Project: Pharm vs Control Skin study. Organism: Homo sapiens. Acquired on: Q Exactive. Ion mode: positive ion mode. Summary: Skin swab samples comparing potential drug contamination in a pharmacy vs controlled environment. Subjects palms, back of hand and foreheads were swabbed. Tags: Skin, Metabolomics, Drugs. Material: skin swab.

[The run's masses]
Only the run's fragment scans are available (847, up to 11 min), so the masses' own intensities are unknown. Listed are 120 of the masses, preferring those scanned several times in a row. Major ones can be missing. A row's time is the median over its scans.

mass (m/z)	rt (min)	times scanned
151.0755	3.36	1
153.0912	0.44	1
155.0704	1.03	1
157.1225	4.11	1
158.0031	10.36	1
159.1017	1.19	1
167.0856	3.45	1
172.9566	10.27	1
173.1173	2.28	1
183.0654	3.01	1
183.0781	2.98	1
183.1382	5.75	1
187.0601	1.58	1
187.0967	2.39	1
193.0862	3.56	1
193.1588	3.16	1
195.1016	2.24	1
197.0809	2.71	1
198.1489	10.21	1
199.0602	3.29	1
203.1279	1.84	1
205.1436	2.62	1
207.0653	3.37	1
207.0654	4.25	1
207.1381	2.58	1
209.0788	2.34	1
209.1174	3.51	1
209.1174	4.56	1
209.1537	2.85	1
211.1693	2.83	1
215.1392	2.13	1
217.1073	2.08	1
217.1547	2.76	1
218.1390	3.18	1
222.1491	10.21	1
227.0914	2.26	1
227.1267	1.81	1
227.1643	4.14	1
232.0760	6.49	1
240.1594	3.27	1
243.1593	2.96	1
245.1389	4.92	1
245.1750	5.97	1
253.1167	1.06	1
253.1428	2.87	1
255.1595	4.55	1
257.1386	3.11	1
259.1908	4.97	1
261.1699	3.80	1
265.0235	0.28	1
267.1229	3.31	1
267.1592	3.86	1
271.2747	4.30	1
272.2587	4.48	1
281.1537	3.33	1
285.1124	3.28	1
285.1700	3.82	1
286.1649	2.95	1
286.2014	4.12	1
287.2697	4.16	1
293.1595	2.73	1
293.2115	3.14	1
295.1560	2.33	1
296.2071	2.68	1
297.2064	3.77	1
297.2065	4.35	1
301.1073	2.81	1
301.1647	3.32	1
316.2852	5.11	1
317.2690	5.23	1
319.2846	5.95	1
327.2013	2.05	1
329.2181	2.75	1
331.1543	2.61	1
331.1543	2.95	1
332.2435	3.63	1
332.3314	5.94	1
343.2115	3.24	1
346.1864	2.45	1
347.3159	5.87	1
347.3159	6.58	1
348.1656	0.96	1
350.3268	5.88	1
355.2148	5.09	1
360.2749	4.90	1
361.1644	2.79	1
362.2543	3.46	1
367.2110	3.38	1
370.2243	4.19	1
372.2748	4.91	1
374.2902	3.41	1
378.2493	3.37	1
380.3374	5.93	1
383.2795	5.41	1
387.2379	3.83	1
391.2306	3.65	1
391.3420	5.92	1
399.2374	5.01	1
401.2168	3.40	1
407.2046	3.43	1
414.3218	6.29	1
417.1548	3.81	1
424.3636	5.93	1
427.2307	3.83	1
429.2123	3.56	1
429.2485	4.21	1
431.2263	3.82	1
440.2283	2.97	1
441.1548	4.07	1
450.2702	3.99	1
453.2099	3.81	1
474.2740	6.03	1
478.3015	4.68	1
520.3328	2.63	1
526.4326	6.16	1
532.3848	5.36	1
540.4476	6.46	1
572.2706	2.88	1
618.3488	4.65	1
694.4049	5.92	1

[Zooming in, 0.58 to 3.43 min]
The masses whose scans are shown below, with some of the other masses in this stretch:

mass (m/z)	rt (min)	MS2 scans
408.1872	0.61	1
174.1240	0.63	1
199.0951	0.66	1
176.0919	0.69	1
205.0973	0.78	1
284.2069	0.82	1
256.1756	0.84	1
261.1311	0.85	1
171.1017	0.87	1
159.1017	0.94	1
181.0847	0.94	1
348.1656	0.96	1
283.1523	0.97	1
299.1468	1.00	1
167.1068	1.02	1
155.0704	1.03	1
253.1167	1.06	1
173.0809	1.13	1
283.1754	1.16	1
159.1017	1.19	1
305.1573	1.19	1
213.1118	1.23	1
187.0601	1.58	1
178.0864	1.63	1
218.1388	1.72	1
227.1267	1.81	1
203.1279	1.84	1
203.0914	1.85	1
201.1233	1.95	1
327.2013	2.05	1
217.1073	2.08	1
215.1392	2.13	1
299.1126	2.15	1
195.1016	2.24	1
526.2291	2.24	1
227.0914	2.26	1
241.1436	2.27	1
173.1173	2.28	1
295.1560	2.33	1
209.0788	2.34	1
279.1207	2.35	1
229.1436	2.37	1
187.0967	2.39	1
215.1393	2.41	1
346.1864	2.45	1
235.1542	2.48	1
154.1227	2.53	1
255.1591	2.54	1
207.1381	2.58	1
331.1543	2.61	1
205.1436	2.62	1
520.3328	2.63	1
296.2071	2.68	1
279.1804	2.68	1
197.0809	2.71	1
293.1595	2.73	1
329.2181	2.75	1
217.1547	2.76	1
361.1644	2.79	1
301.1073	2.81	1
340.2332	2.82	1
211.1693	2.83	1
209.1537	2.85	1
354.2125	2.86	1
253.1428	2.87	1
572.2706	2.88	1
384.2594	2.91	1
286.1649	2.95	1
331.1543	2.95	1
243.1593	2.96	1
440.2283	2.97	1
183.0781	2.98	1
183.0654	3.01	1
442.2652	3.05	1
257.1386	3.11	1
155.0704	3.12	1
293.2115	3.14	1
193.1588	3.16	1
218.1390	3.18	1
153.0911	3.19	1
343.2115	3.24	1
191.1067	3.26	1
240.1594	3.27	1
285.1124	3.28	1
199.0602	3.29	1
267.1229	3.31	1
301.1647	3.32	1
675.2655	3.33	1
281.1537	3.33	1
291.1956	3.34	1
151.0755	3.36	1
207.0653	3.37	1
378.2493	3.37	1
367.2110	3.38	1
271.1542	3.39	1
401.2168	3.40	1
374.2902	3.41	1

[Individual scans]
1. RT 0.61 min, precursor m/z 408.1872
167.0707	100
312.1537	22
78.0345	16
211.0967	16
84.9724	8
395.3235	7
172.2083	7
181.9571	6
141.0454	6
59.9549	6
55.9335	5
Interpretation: C17H30NO10+; most likely C17H26O10 as [M+NH4]+. No structure assigned.
Fragment ions:
167.0707: C9H11O3+
211.0967: C11H15O4+
Ranked candidates for C17H26O10 [M+NH4]+:
Todatriol glucoside, COc1cc(CC(O)COC2OC(CO)C(O)C(O)C2O)cc(O)c1OC, p=0.12
COc1cc(CC(O)CO)cc(OC)c1OC1OC(CO)C(O)C(O)C1O, p=0.08
something else, p=0.80

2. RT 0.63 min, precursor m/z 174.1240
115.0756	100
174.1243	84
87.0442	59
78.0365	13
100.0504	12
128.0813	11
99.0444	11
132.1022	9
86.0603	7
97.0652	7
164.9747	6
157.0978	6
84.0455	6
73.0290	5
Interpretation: C7H16N3O2+; most likely C7H15N3O2 as [M+H]+. No structure assigned. Class: Carboxylic acids and derivatives.
Fragment ions:
73.0290: C3H5O2+
84.0455: C4H6NO+ (C3H10N2O lost)
86.0603: C4H8NO+ (C3H8N2O lost)
87.0442: C4H7O2+ (C3H9N3 lost)
97.0652: C6H9O+ (CH7N3O lost)
99.0444: C5H7O2+ (C2H9N3 lost)
100.0504: C3H6N3O+ (C4H10O lost)
115.0756: C6H11O2+ (CH5N3 lost)
128.0813: C5H10N3O+ (C2H6O lost)
132.1022: C6H14NO2+ (CH2N2 lost)
157.0978: C7H13N2O2+ (NH3 lost)
174.1243: C7H16N3O2+ (precursor)
Ranked candidates for C7H15N3O2 [M+H]+:
ethyl 4-(diaminomethylideneamino)butanoate, CCOC(=O)CCCNC(=N)N (in silico), p=0.17
something else, p=0.83

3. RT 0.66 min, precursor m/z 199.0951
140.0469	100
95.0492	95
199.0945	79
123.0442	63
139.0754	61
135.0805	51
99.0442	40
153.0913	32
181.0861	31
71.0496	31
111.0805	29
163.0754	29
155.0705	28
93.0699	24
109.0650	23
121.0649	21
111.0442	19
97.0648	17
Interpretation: Fragments with one fitting formula: 155.0705 C8H11O3+, 153.0913 C9H13O2+, 135.0805 C9H11O+, 123.0442 C7H7O2+, 121.0649 C8H9O+, 111.0805 C7H11O+, 111.0442 C6H7O2+, 109.0650 C7H9O+, 99.0442 C5H7O2+, 97.0648 C6H9O+, 95.0492 C6H7O+, 93.0699 C7H9+, 71.0496 C4H7O+.

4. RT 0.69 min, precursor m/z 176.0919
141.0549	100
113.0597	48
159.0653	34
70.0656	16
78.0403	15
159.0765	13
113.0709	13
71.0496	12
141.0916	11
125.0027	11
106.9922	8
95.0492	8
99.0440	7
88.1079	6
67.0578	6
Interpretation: C7H14NO4+; most likely C7H10O4 as [M+NH4]+. No structure assigned.
Fragment ions:
71.0496: C4H7O+
95.0492: C6H7O+
99.0440: C5H7O2+ (C2H7NO2 lost)
113.0597: C6H9O2+ (CH5NO2 lost)
141.0549: C7H9O3+ (H2O + NH3 lost)
159.0653: C7H11O4+ (NH3 lost)

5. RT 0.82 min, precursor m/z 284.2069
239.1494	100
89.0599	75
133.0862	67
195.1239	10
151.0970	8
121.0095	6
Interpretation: Tentatively 3,6,9,12,15-Pentaoxaheptadecan-1-ol, CCOCCOCCOCCOCCOCCO (C12H26O6, [M+NH4]+).
Fragment ions:
89.0599: C4H9O2+
133.0862: C6H13O3+
151.0970: C6H15O4+
195.1239: C8H19O5+ (C4H11NO lost)
239.1494: C10H23O6+ (C2H7N lost)
Ranked candidates for C12H26O6 [M+NH4]+:
3,6,9,12,15-Pentaoxaheptadecan-1-ol, CCOCCOCCOCCOCCOCCO, p=0.54
something else, p=0.46

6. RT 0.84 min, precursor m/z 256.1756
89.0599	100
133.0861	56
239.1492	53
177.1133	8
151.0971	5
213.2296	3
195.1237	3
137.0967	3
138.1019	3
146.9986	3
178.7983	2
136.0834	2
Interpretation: C10H22O6, seen as [M+NH4]+; assigned to pentaethylene glycol, OCCOCCOCCOCCOCCO. Class: Organooxygen compounds.
Fragment ions:
89.0599: C4H9O2+ (*CCOCCO)
133.0861: C6H13O3+ (*CCOCCOCCO)
151.0971: C6H15O4+ (*OCCOCCOCCO)
177.1133: C8H17O4+ (*CCOCCOCCOCCO)
239.1492: C10H23O6+ (NH3 lost)
Ranked candidates for C10H22O6 [M+NH4]+:
pentaethylene glycol, OCCOCCOCCOCCOCCO, p=0.91
something else, p=0.09

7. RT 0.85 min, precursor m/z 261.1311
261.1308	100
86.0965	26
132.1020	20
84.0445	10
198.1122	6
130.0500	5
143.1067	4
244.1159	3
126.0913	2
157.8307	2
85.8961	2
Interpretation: Appears at about the same time as scan 6, and the two masses fit one molecule, C10H22O6, as [M+NH4]+ there and [M+Na]+ here. Going by this scan only: Fragments with one fitting formula: 132.1020 C6H14NO2+, 126.0913 C7H12NO+, 86.0965 C5H12N+, 84.0445 C4H6NO+. Possible markers: 86.0965 (leucine or isoleucine immonium), 84.0445 (glutamate or glutamine fragment).

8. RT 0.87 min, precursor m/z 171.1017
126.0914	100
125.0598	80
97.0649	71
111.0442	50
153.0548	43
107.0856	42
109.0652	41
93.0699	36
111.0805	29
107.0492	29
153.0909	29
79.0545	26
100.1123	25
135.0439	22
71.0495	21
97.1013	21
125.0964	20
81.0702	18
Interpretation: C9H15O3+; most likely C9H14O3 as [M+H]+. No structure assigned.
Fragment ions:
71.0495: C4H7O+
79.0545: C6H7+ (C3H8O3 lost)
81.0702: C6H9+ (C3H6O3 lost)
93.0699: C7H9+ (C2H6O3 lost)
97.0649: C6H9O+ (C3H6O2 lost)
97.1013: C7H13+ (C2H2O3 lost)
107.0492: C7H7O+
107.0856: C8H11+ (CH2O2 + H2O lost)
109.0652: C7H9O+ (C2H6O2 lost)
111.0442: C6H7O2+ (C3H8O lost)
111.0805: C7H11O+ (C2H4O2 lost)
125.0598: C7H9O2+ (C2H6O lost)
125.0964: C8H13O+ (CH2O2 lost)
153.0909: C9H13O2+ (H2O lost)

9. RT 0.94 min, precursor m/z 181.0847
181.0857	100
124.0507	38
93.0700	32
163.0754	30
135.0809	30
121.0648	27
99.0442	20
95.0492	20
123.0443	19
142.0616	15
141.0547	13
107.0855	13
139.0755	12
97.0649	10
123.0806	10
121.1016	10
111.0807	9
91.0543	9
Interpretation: Ion formula probably C10H13O3+.
Fragment ions:
91.0543: C7H7+ (C3H6O3 lost)
93.0700: C7H9+ (C3H4O3 lost)
95.0492: C6H7O+ (C4H6O2 lost)
97.0649: C6H9O+ (C4H4O2 lost)
99.0442: C5H7O2+ (C5H6O lost)
107.0855: C8H11+ (C2H2O3 lost)
111.0807: C7H11O+ (C3H2O2 lost)
121.0648: C8H9O+ (C2H4O2 lost)
123.0443: C7H7O2+ (C3H6O lost)
123.0806: C8H11O+ (C2H2O2 lost)
135.0809: C9H11O+ (CH2O2 lost)
139.0755: C8H11O2+ (C2H2O lost)
141.0547: C7H9O3+ (C3H4 lost)
163.0754: C10H11O2+ (H2O lost)
181.0857: C10H13O3+ (precursor)

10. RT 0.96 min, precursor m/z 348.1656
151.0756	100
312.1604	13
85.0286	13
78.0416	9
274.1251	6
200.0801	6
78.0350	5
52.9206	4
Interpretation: Ion formula probably C15H26NO8+. This scan alone may not settle the call.
Fragment ions:
85.0286: C4H5O2+
151.0756: C9H11O2+
Ranked candidates for C15H22O8 [M+NH4]+:
1-(p-Hydroxyphenyl)propylene glycol 4'-glucoside, CC(O)C(O)c1ccc(OC2OC(CO)C(O)C(O)C2O)cc1, p=0.13
COc1cccc(OC2OC(CO)C(O)C(O)C2O)c1C(C)O, p=0.03
something else, p=0.84

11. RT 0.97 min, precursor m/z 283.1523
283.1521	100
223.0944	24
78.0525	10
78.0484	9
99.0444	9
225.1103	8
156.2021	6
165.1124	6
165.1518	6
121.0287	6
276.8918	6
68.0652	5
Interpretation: Ion formula probably C13H24NaO5+. This scan alone may not settle the call.
Fragment ions:
99.0444: C5H7O2+
121.0287: C7H5O2+
165.1124: C7H17O4+
223.0944: C10H16NaO4+ (C3H8O lost)
225.1103: C10H18NaO4+ (C3H6O lost)
283.1521: C13H24NaO5+ (precursor)

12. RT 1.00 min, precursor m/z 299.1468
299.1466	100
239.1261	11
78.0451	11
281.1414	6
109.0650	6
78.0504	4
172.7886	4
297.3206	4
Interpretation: Ion formula probably C13H24NaO6+. This scan alone may not settle the call.

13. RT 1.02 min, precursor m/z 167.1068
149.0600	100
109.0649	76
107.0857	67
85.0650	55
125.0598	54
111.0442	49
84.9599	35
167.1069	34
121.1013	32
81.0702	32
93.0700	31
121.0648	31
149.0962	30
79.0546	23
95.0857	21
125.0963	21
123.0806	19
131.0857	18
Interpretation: C10H15O2+; most likely C10H14O2 as [M+H]+. No structure assigned.
Fragment ions:
79.0546: C6H7+ (C4H8O2 lost)
81.0702: C6H9+ (C4H6O2 lost)
85.0650: C5H9O+ (C5H6O lost)
93.0700: C7H9+ (C3H6O2 lost)
95.0857: C7H11+ (C3H4O2 lost)
107.0857: C8H11+ (C2H4O2 lost)
109.0649: C7H9O+ (C3H6O lost)
111.0442: C6H7O2+ (C4H8 lost)
121.0648: C8H9O+ (C2H6O lost)
121.1013: C9H13+ (CH2O2 lost)
123.0806: C8H11O+ (C2H4O lost)
125.0598: C7H9O2+ (C3H6 lost)
125.0963: C8H13O+ (C2H2O lost)
131.0857: C10H11+ (2 H2O lost)
149.0962: C10H13O+ (H2O lost)
167.1069: C10H15O2+ (precursor)

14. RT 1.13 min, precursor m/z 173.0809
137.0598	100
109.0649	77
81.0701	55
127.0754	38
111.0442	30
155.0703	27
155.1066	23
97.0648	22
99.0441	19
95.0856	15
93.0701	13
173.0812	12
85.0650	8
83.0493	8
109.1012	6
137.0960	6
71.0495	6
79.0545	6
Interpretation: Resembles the [M+H]+ spectrum of Terrein (CC=CC1=CC(=O)C(O)C1O, m/z 155.0703); the precursor differs by +H2O. That gives C8H13O4+. The formula is firmer than the structure.
Fragment ions:
79.0545: C6H7+ (C2H6O4 lost)
81.0701: C6H9+ (C2H4O4 lost)
93.0701: C7H9+ (CH4O4 lost)
97.0648: C6H9O+ (C2H4O3 lost)
109.0649: C7H9O+ (CH2O2 + H2O lost)
111.0442: C6H7O2+ (C2H6O2 lost)
127.0754: C7H11O2+ (CH2O2 lost)
137.0598: C8H9O2+ (2 H2O lost)
155.0703: C8H11O3+ (H2O lost)
173.0812: C8H13O4+ (precursor)

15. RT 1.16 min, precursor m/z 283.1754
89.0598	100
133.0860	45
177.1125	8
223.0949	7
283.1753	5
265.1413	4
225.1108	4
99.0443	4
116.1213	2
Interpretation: [M+H]+ of C12H26O7, probably Hexaethylene glycol, OCCOCCOCCOCCOCCOCCO.
Fragment ions:
89.0598: C4H9O2+ (*CCOCCO)
133.0860: C6H13O3+ (*CCOCCOCCO)
177.1125: C8H17O4+ (*CCOCCOCCOCCO)
283.1753: C12H27O7+ (precursor)
Ranked candidates for C12H26O7 [M+H]+:
Hexaethylene glycol, OCCOCCOCCOCCOCCOCCO, p=0.82
something else, p=0.18

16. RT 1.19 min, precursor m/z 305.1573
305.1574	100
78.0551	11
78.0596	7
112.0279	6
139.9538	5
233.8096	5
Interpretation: Comes out with scan 15, and together they fit one molecule, C12H26O7, as [M+H]+ there and [M+Na]+ here. The ion is then C12H26NaO7+.

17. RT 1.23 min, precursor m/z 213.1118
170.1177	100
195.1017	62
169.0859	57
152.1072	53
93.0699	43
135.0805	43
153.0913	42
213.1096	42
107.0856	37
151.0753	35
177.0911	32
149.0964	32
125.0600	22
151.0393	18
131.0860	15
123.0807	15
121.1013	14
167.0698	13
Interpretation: Ion formula C11H17O4+; adduct and structure open.
Fragment ions:
93.0699: C7H9+
107.0856: C8H11+
121.1013: C9H13+ (C2H4O4 lost)
123.0807: C8H11O+ (C3H6O3 lost)
125.0600: C7H9O2+ (C4H8O2 lost)
131.0860: C10H11+
135.0805: C9H11O+ (C2H6O3 lost)
149.0964: C10H13O+ (CH2O2 + H2O lost)
151.0393: C8H7O3+
151.0753: C9H11O2+ (C2H6O2 lost)
153.0913: C9H13O2+ (C2H4O2 lost)
167.0698: C9H11O3+ (C2H6O lost)
169.0859: C9H13O3+ (C2H4O lost)
177.0911: C11H13O2+ (2 H2O lost)
195.1017: C11H15O3+ (H2O lost)

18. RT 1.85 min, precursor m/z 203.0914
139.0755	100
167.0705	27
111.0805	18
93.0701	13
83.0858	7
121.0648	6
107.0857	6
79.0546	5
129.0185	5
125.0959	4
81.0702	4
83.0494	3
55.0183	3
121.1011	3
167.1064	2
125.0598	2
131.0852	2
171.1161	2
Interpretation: C9H15O5+; most likely C9H14O5 as [M+H]+. No structure assigned.
Fragment ions:
79.0546: C6H7+
83.0858: C6H11+
93.0701: C7H9+
107.0857: C8H11+ (CH4O5 lost)
111.0805: C7H11O+ (C2H4O4 lost)
121.0648: C8H9O+
129.0185: C5H5O4+ (C4H10O lost)
139.0755: C8H11O2+ (CH2O2 + H2O lost)
167.0705: C9H11O3+ (2 H2O lost)

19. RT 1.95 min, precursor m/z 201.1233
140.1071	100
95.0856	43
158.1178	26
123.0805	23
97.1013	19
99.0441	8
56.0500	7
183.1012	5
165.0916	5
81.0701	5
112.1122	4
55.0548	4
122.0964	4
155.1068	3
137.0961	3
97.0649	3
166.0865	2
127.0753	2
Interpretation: Ion formula C9H17N2O3+; adduct and structure open.
Fragment ions:
55.0548: C4H7+
56.0500: C3H6N+
81.0701: C6H9+
95.0856: C7H11+
97.1013: C7H13+
99.0441: C5H7O2+
112.1122: C7H14N+ (C2H3NO3 lost)
122.0964: C8H12N+ (CH5NO3 lost)
123.0805: C8H11O+ (CH6N2O2 lost)
140.1071: C8H14NO+ (CH3NO2 lost)
158.1178: C8H16NO2+ (HNCO lost)

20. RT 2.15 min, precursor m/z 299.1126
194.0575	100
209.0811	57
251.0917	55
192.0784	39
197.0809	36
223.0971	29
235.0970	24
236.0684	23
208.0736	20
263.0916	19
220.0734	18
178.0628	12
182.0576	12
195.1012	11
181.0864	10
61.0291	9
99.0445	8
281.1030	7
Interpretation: Ion formula C14H19O7+; adduct and structure open.
Fragment ions:
61.0291: C2H5O2+
99.0445: C5H7O2+
178.0628: C10H10O3+•
181.0864: C10H13O3+
182.0576: C9H10O4+•
192.0784: C11H12O3+•
194.0575: C10H10O4+•
195.1012: C11H15O3+
197.0809: C10H13O4+
208.0736: C11H12O4+•
209.0811: C11H13O4+ (C3H6O3 lost)
220.0734: C12H12O4+•
223.0971: C12H15O4+ (C2H4O3 lost)
235.0970: C13H15O4+ (CH2O2 + H2O lost)
236.0684: C12H12O5+•
251.0917: C13H15O5+ (CH4O2 lost)
263.0916: C14H15O5+ (2 H2O lost)
281.1030: C14H17O6+ (H2O lost)

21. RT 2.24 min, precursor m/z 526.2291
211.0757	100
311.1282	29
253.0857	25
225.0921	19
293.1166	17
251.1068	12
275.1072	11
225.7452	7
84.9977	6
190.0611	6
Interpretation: C25H36NO11+; most likely C25H32O11 as [M+NH4]+. No structure assigned.
Fragment ions:
211.0757: C14H11O2+
225.0921: C15H13O2+
251.1068: C17H15O2+
253.0857: C16H13O3+
275.1072: C19H15O2+

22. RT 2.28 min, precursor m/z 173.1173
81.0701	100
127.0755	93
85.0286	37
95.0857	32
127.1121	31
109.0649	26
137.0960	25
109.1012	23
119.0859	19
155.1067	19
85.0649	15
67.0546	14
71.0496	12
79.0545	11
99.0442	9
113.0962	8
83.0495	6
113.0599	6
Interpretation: C9H17O3+; most likely C9H16O3 as [M+H]+. No structure assigned.
Fragment ions:
67.0546: C5H7+
71.0496: C4H7O+
79.0545: C6H7+
81.0701: C6H9+ (C3H8O3 lost)
83.0495: C5H7O+ (C4H10O2 lost)
85.0286: C4H5O2+ (C5H12O lost)
85.0649: C5H9O+ (C4H8O2 lost)
95.0857: C7H11+ (C2H6O3 lost)
99.0442: C5H7O2+ (C4H10O lost)
109.0649: C7H9O+
109.1012: C8H13+ (CH2O2 + H2O lost)
113.0599: C6H9O2+ (C3H8O lost)
113.0962: C7H13O+ (C2H4O2 lost)
119.0859: C9H11+ (3 H2O lost)
127.0755: C7H11O2+ (C2H6O lost)
127.1121: C8H15O+ (CH2O2 lost)
137.0960: C9H13O+ (2 H2O lost)
155.1067: C9H15O2+ (H2O lost)

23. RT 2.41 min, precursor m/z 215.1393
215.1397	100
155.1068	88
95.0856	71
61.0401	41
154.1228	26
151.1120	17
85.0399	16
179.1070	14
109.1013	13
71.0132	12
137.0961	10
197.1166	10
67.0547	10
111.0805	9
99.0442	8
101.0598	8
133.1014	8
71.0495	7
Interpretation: C10H19N2O3+; most likely C10H18N2O3 as [M+H]+. No structure assigned.
Fragment ions:
67.0547: C5H7+
71.0132: C3H3O2+
71.0495: C4H7O+
85.0399: C3H5N2O+
95.0856: C7H11+
99.0442: C5H7O2+
101.0598: C5H9O2+
109.1013: C8H13+
111.0805: C7H11O+
137.0961: C9H13O+ (CH6N2O2 lost)
154.1228: C9H16NO+ (CH3NO2 lost)
155.1068: C9H15O2+ (CH4N2O lost)
215.1397: C10H19N2O3+ (precursor)
Ranked candidates for C10H18N2O3 [M+H]+:
Dethiobiotin, CC1NC(=O)NC1CCCCCC(=O)O, p=0.33
something else, p=0.67

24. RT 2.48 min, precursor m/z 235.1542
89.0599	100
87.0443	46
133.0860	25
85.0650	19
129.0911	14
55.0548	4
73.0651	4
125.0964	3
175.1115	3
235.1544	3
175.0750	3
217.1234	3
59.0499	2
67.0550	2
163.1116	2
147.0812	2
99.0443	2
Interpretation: C11H23O5+; most likely C11H22O5 as [M+H]+. No structure assigned. Class: Organooxygen compounds.
Fragment ions:
85.0650: C5H9O+
87.0443: C4H7O2+
89.0599: C4H9O2+
129.0911: C7H13O2+
133.0860: C6H13O3+
235.1544: C11H23O5+ (precursor)
Ranked candidates for C11H22O5 [M+H]+:
2-[2-[2-(2-prop-2-enoxyethoxy)ethoxy]ethoxy]ethanol, C=CCOCCOCCOCCOCCO, p=0.38
2-[2-[2-(2-prop-1-en-2-yloxyethoxy)ethoxy]ethoxy]ethanol, C=C(C)OCCOCCOCCOCCO, p=0.12
something else, p=0.50

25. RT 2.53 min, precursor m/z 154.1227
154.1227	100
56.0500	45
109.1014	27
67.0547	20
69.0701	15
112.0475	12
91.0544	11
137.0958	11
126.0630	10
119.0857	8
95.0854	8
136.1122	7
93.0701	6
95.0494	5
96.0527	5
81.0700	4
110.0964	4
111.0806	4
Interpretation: Ion formula C9H16NO+; adduct and structure open.
Fragment ions:
56.0500: C3H6N+ (C6H10O lost)
67.0547: C5H7+ (C4H9NO lost)
69.0701: C5H9+ (C4H7NO lost)
81.0700: C6H9+ (C3H7NO lost)
91.0544: C7H7+
93.0701: C7H9+ (C2H7NO lost)
95.0494: C6H7O+ (C3H9N lost)
95.0854: C7H11+ (C2H5NO lost)
109.1014: C8H13+ (CH3NO lost)
110.0964: C7H12N+ (C2H4O lost)
111.0806: C7H11O+ (C2H5N lost)
119.0857: C9H11+ (H2O + NH3 lost)
136.1122: C9H14N+ (H2O lost)
137.0958: C9H13O+ (NH3 lost)
154.1227: C9H16NO+ (precursor)

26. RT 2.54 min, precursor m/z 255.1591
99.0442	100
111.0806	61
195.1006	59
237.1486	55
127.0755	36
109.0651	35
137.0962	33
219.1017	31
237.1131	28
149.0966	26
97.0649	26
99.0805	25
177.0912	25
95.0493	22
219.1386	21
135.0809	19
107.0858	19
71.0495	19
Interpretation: C14H23O4+; most likely C14H22O4 as [M+H]+. No structure assigned.
Fragment ions:
71.0495: C4H7O+
95.0493: C6H7O+
97.0649: C6H9O+
99.0442: C5H7O2+
99.0805: C6H11O+
107.0858: C8H11+
109.0651: C7H9O+
111.0806: C7H11O+
127.0755: C7H11O2+
135.0809: C9H11O+
137.0962: C9H13O+
149.0966: C10H13O+
177.0912: C11H13O2+
219.1386: C14H19O2+ (2 H2O lost)
237.1486: C14H21O3+ (H2O lost)

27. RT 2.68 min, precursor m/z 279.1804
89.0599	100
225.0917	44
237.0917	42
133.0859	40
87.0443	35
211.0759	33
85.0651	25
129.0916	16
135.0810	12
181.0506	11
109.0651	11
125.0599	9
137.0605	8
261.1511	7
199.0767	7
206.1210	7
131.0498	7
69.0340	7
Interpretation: C13H27O6+; most likely C13H26O6 as [M+H]+. No structure assigned.
Fragment ions:
69.0340: C4H5O+
85.0651: C5H9O+
87.0443: C4H7O2+
89.0599: C4H9O2+
109.0651: C7H9O+
125.0599: C7H9O2+
129.0916: C7H13O2+
131.0498: C9H7O+
133.0859: C6H13O3+
135.0810: C9H11O+
137.0605: C8H9O2+

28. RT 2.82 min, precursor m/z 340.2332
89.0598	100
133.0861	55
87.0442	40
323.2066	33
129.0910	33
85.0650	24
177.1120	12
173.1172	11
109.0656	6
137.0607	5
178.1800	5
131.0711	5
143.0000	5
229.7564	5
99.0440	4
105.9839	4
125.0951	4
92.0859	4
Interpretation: Tentatively C=CCOCCOCCOCCOCCOCCOCCO (C15H30O7, [M+NH4]+).
Fragment ions:
85.0650: C5H9O+
87.0442: C4H7O2+
89.0598: C4H9O2+
99.0440: C5H7O2+
109.0656: C7H9O+
129.0910: C7H13O2+
131.0711: C6H11O3+
133.0861: C6H13O3+
137.0607: C8H9O2+
173.1172: C9H17O3+
177.1120: C8H17O4+
323.2066: C15H31O7+ (NH3 lost)
Ranked candidates for C15H30O7 [M+NH4]+:
C=CCOCCOCCOCCOCCOCCOCCO, p=0.54
C=C(C)OCCOCCOCCOCCOCCOCCO, p=0.04
something else, p=0.42

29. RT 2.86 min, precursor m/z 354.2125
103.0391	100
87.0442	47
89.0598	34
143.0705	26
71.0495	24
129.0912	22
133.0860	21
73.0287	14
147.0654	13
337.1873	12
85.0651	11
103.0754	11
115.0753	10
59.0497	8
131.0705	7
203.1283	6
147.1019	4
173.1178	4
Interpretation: Tentatively C=CCOCCOCCOCCOCCOCCOCC(=O)O (C15H28O8, [M+NH4]+).
Fragment ions:
59.0497: C3H7O+
71.0495: C4H7O+
73.0287: C3H5O2+
85.0651: C5H9O+
87.0442: C4H7O2+
89.0598: C4H9O2+
103.0391: C4H7O3+
103.0754: C5H11O2+
115.0753: C6H11O2+
129.0912: C7H13O2+
131.0705: C6H11O3+
133.0860: C6H13O3+
143.0705: C7H11O3+
147.0654: C6H11O4+
147.1019: C7H15O3+
173.1178: C9H17O3+
203.1283: C10H19O4+
Ranked candidates for C15H28O8 [M+NH4]+:
C=CCOCCOCCOCCOCCOCCOCC(=O)O, p=0.61
something else, p=0.39

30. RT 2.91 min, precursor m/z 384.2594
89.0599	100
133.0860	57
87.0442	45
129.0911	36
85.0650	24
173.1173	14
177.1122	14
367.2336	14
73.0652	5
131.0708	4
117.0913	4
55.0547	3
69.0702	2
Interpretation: Tentatively C=CCOCCOCCOCCOCCOCCOCCOCCO (C17H34O8, [M+NH4]+).
Fragment ions:
73.0652: C4H9O+
85.0650: C5H9O+
87.0442: C4H7O2+
89.0599: C4H9O2+
129.0911: C7H13O2+
131.0708: C6H11O3+
133.0860: C6H13O3+
173.1173: C9H17O3+
177.1122: C8H17O4+
367.2336: C17H35O8+ (NH3 lost)
Ranked candidates for C17H34O8 [M+NH4]+:
C=CCOCCOCCOCCOCCOCCOCCOCCO, p=0.63
C=C(C)OCCOCCOCCOCCOCCOCCOCCO, p=0.07
something else, p=0.30

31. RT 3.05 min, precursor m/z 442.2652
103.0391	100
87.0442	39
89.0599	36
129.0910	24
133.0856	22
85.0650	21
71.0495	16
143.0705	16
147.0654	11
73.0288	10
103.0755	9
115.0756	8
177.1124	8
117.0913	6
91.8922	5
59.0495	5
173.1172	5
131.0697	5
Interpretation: [M+NH4]+ of C19H36O10; a weak lead is C=CCOCCOCCOCCOCCOCCOCCOCCOCC(=O)O or something close to it.
Fragment ions:
59.0495: C3H7O+
71.0495: C4H7O+
73.0288: C3H5O2+
85.0650: C5H9O+
87.0442: C4H7O2+
89.0599: C4H9O2+
103.0391: C4H7O3+
103.0755: C5H11O2+
115.0756: C6H11O2+
117.0913: C6H13O2+
129.0910: C7H13O2+
131.0697: C6H11O3+
133.0856: C6H13O3+
143.0705: C7H11O3+
147.0654: C6H11O4+
173.1172: C9H17O3+
177.1124: C8H17O4+
Ranked candidates for C19H36O10 [M+NH4]+:
C=CCOCCOCCOCCOCCOCCOCCOCCOCC(=O)O, p=0.37
something else, p=0.63

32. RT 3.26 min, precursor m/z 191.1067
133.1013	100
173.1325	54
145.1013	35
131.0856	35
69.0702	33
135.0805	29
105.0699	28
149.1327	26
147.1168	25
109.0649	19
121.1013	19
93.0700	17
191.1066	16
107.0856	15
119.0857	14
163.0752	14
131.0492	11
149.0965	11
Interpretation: C12H15O2+; most likely C12H14O2 as [M+H]+. No structure assigned.
Fragment ions:
69.0702: C5H9+
93.0700: C7H9+ (C5H6O2 lost)
105.0699: C8H9+ (C4H6O2 lost)
107.0856: C8H11+ (C4H4O2 lost)
109.0649: C7H9O+ (C5H6O lost)
119.0857: C9H11+ (C3H4O2 lost)
121.1013: C9H13+ (C3H2O2 lost)
131.0492: C9H7O+ (C3H8O lost)
131.0856: C10H11+ (C2H4O2 lost)
133.1013: C10H13+ (C2H2O2 lost)
135.0805: C9H11O+ (C3H4O lost)
145.1013: C11H13+ (CH2O2 lost)
147.1168: C11H15+ (CO2 lost)
149.0965: C10H13O+ (C2H2O lost)
163.0752: C10H11O2+ (C2H4 lost)
191.1066: C12H15O2+ (precursor)
Ranked candidates for C12H14O2 [M+H]+:
Ligustilide, CCCC=C1OC(=O)C2=C1CCC=C2, p=0.19
something else, p=0.81

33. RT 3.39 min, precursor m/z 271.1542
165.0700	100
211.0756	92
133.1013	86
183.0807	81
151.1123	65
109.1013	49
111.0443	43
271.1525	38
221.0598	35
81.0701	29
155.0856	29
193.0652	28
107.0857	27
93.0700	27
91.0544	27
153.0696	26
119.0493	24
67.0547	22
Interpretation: Ion formula C14H23O5+; adduct and structure open.
Fragment ions:
67.0547: C5H7+
81.0701: C6H9+
91.0544: C7H7+
93.0700: C7H9+
107.0857: C8H11+
109.1013: C8H13+
111.0443: C6H7O2+
119.0493: C8H7O+
133.1013: C10H13+
151.1123: C10H15O+
153.0696: C12H9+
155.0856: C12H11+
183.0807: C13H11O+
271.1525: C14H23O5+ (precursor)

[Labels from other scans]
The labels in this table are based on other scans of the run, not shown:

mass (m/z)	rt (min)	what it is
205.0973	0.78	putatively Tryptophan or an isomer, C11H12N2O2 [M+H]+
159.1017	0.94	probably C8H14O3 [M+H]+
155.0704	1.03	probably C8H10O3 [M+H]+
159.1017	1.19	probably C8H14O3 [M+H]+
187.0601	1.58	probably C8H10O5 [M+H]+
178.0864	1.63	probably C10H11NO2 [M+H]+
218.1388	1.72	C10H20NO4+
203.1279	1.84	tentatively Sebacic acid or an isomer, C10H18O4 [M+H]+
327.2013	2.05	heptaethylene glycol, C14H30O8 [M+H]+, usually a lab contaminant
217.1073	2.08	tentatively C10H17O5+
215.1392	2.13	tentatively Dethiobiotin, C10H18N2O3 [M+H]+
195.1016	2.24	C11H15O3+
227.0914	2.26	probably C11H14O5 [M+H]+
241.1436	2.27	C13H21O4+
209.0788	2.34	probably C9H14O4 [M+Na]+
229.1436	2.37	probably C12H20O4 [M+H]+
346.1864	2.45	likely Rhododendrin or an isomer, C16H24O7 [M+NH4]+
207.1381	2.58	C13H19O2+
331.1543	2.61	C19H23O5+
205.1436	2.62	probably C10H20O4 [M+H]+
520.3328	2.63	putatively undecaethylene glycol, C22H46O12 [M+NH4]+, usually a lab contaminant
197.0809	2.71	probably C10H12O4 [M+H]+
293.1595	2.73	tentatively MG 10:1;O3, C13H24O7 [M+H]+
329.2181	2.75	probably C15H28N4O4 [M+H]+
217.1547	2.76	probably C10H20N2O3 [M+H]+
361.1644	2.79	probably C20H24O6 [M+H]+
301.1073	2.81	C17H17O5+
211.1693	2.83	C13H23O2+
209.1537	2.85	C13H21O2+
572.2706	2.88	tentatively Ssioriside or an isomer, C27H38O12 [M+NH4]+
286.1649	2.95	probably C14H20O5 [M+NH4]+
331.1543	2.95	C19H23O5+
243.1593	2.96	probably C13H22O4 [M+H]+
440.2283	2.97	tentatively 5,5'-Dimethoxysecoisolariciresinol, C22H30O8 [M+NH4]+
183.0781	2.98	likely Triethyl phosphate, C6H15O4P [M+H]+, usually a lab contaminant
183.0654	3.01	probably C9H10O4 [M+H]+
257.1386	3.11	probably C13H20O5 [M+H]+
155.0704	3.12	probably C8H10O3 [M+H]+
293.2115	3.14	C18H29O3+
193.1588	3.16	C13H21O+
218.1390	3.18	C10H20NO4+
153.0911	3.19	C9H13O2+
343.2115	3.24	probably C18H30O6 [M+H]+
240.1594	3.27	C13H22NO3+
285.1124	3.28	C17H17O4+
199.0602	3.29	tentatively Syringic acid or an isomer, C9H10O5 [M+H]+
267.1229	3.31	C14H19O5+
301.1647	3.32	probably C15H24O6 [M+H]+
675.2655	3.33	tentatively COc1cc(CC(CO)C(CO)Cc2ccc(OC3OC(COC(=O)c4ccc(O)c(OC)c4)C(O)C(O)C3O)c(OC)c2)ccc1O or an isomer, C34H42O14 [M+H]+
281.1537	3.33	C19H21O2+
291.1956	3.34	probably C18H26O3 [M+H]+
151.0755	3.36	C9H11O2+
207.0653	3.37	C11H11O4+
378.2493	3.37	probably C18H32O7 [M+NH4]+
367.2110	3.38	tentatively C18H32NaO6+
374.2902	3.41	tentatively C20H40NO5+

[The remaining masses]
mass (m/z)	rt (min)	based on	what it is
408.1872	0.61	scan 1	probably C17H26O10 [M+NH4]+
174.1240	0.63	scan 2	probably C7H15N3O2 [M+H]+
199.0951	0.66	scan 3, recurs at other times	unknown (perhaps background, or a peak's tail)
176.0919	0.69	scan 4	probably C7H10O4 [M+NH4]+
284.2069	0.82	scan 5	tentatively 3,6,9,12,15-Pentaoxaheptadecan-1-ol, C12H26O6 [M+NH4]+, usually a lab contaminant
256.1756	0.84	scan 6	pentaethylene glycol, C10H22O6 [M+NH4]+, usually a lab contaminant
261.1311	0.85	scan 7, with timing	probably [M+Na]+ of the molecule that gives 256.1756 (pentaethylene glycol), usually a lab contaminant
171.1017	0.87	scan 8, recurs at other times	probably C9H14O3 [M+H]+ (perhaps background, or a peak's tail)
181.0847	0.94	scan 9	tentatively C10H13O3+
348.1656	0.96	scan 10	tentatively C15H26NO8+
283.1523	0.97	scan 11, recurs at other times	tentatively C13H24NaO5+ (perhaps background, or a peak's tail)
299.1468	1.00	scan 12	tentatively C13H24NaO6+
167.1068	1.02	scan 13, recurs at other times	probably C10H14O2 [M+H]+ (perhaps background, or a peak's tail)
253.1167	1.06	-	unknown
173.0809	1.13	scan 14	C8H13O4+
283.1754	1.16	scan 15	likely Hexaethylene glycol, C12H26O7 [M+H]+, usually a lab contaminant
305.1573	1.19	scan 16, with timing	probably [M+Na]+ of the molecule that gives 283.1754 (likely Hexaethylene glycol), usually a lab contaminant
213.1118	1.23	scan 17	C11H17O4+
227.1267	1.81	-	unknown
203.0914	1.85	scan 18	probably C9H14O5 [M+H]+
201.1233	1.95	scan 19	C9H17N2O3+
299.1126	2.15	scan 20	C14H19O7+
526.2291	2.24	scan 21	probably C25H32O11 [M+NH4]+
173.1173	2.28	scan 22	probably C9H16O3 [M+H]+
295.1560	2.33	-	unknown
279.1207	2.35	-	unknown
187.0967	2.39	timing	probably [M+H]+ of the molecule that gives 209.0788 (C9H14O4)
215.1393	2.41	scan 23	probably C10H18N2O3 [M+H]+
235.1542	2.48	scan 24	probably C11H22O5 [M+H]+
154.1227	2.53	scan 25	C9H16NO+
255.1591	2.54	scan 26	probably C14H22O4 [M+H]+
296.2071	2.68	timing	probably [M+NH4]+ of the molecule that gives 279.1804 (C13H26O6)
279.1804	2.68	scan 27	probably C13H26O6 [M+H]+
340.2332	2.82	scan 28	tentatively C=CCOCCOCCOCCOCCOCCOCCO, C15H30O7 [M+NH4]+, usually a lab contaminant
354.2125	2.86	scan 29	tentatively C=CCOCCOCCOCCOCCOCCOCC(=O)O, C15H28O8 [M+NH4]+, usually a lab contaminant
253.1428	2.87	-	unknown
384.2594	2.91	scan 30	tentatively C=CCOCCOCCOCCOCCOCCOCCOCCO, C17H34O8 [M+NH4]+, usually a lab contaminant
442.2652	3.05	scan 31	tentatively C=CCOCCOCCOCCOCCOCCOCCOCCOCC(=O)O or an isomer, C19H36O10 [M+NH4]+, usually a lab contaminant
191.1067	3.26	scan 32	probably C12H14O2 [M+H]+
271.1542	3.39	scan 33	C14H23O5+
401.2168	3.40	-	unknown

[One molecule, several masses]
- At 0.84 min, 2 masses probably come from one molecule, pentaethylene glycol (C10H22O6), usually a lab contaminant: 256.1756 [M+NH4]+ and 261.1311 [M+Na]+.
- At 1.16 min, 2 masses probably come from one molecule, likely Hexaethylene glycol (C12H26O7), usually a lab contaminant: 283.1754 [M+H]+ and 305.1573 [M+Na]+.
- At 2.34 min, 2 masses probably come from one molecule, C9H14O4: 209.0788 [M+Na]+ and 187.0967 [M+H]+.
- At 2.68 min, 2 masses probably come from one molecule, C13H26O6: 279.1804 [M+H]+ and 296.2071 [M+NH4]+.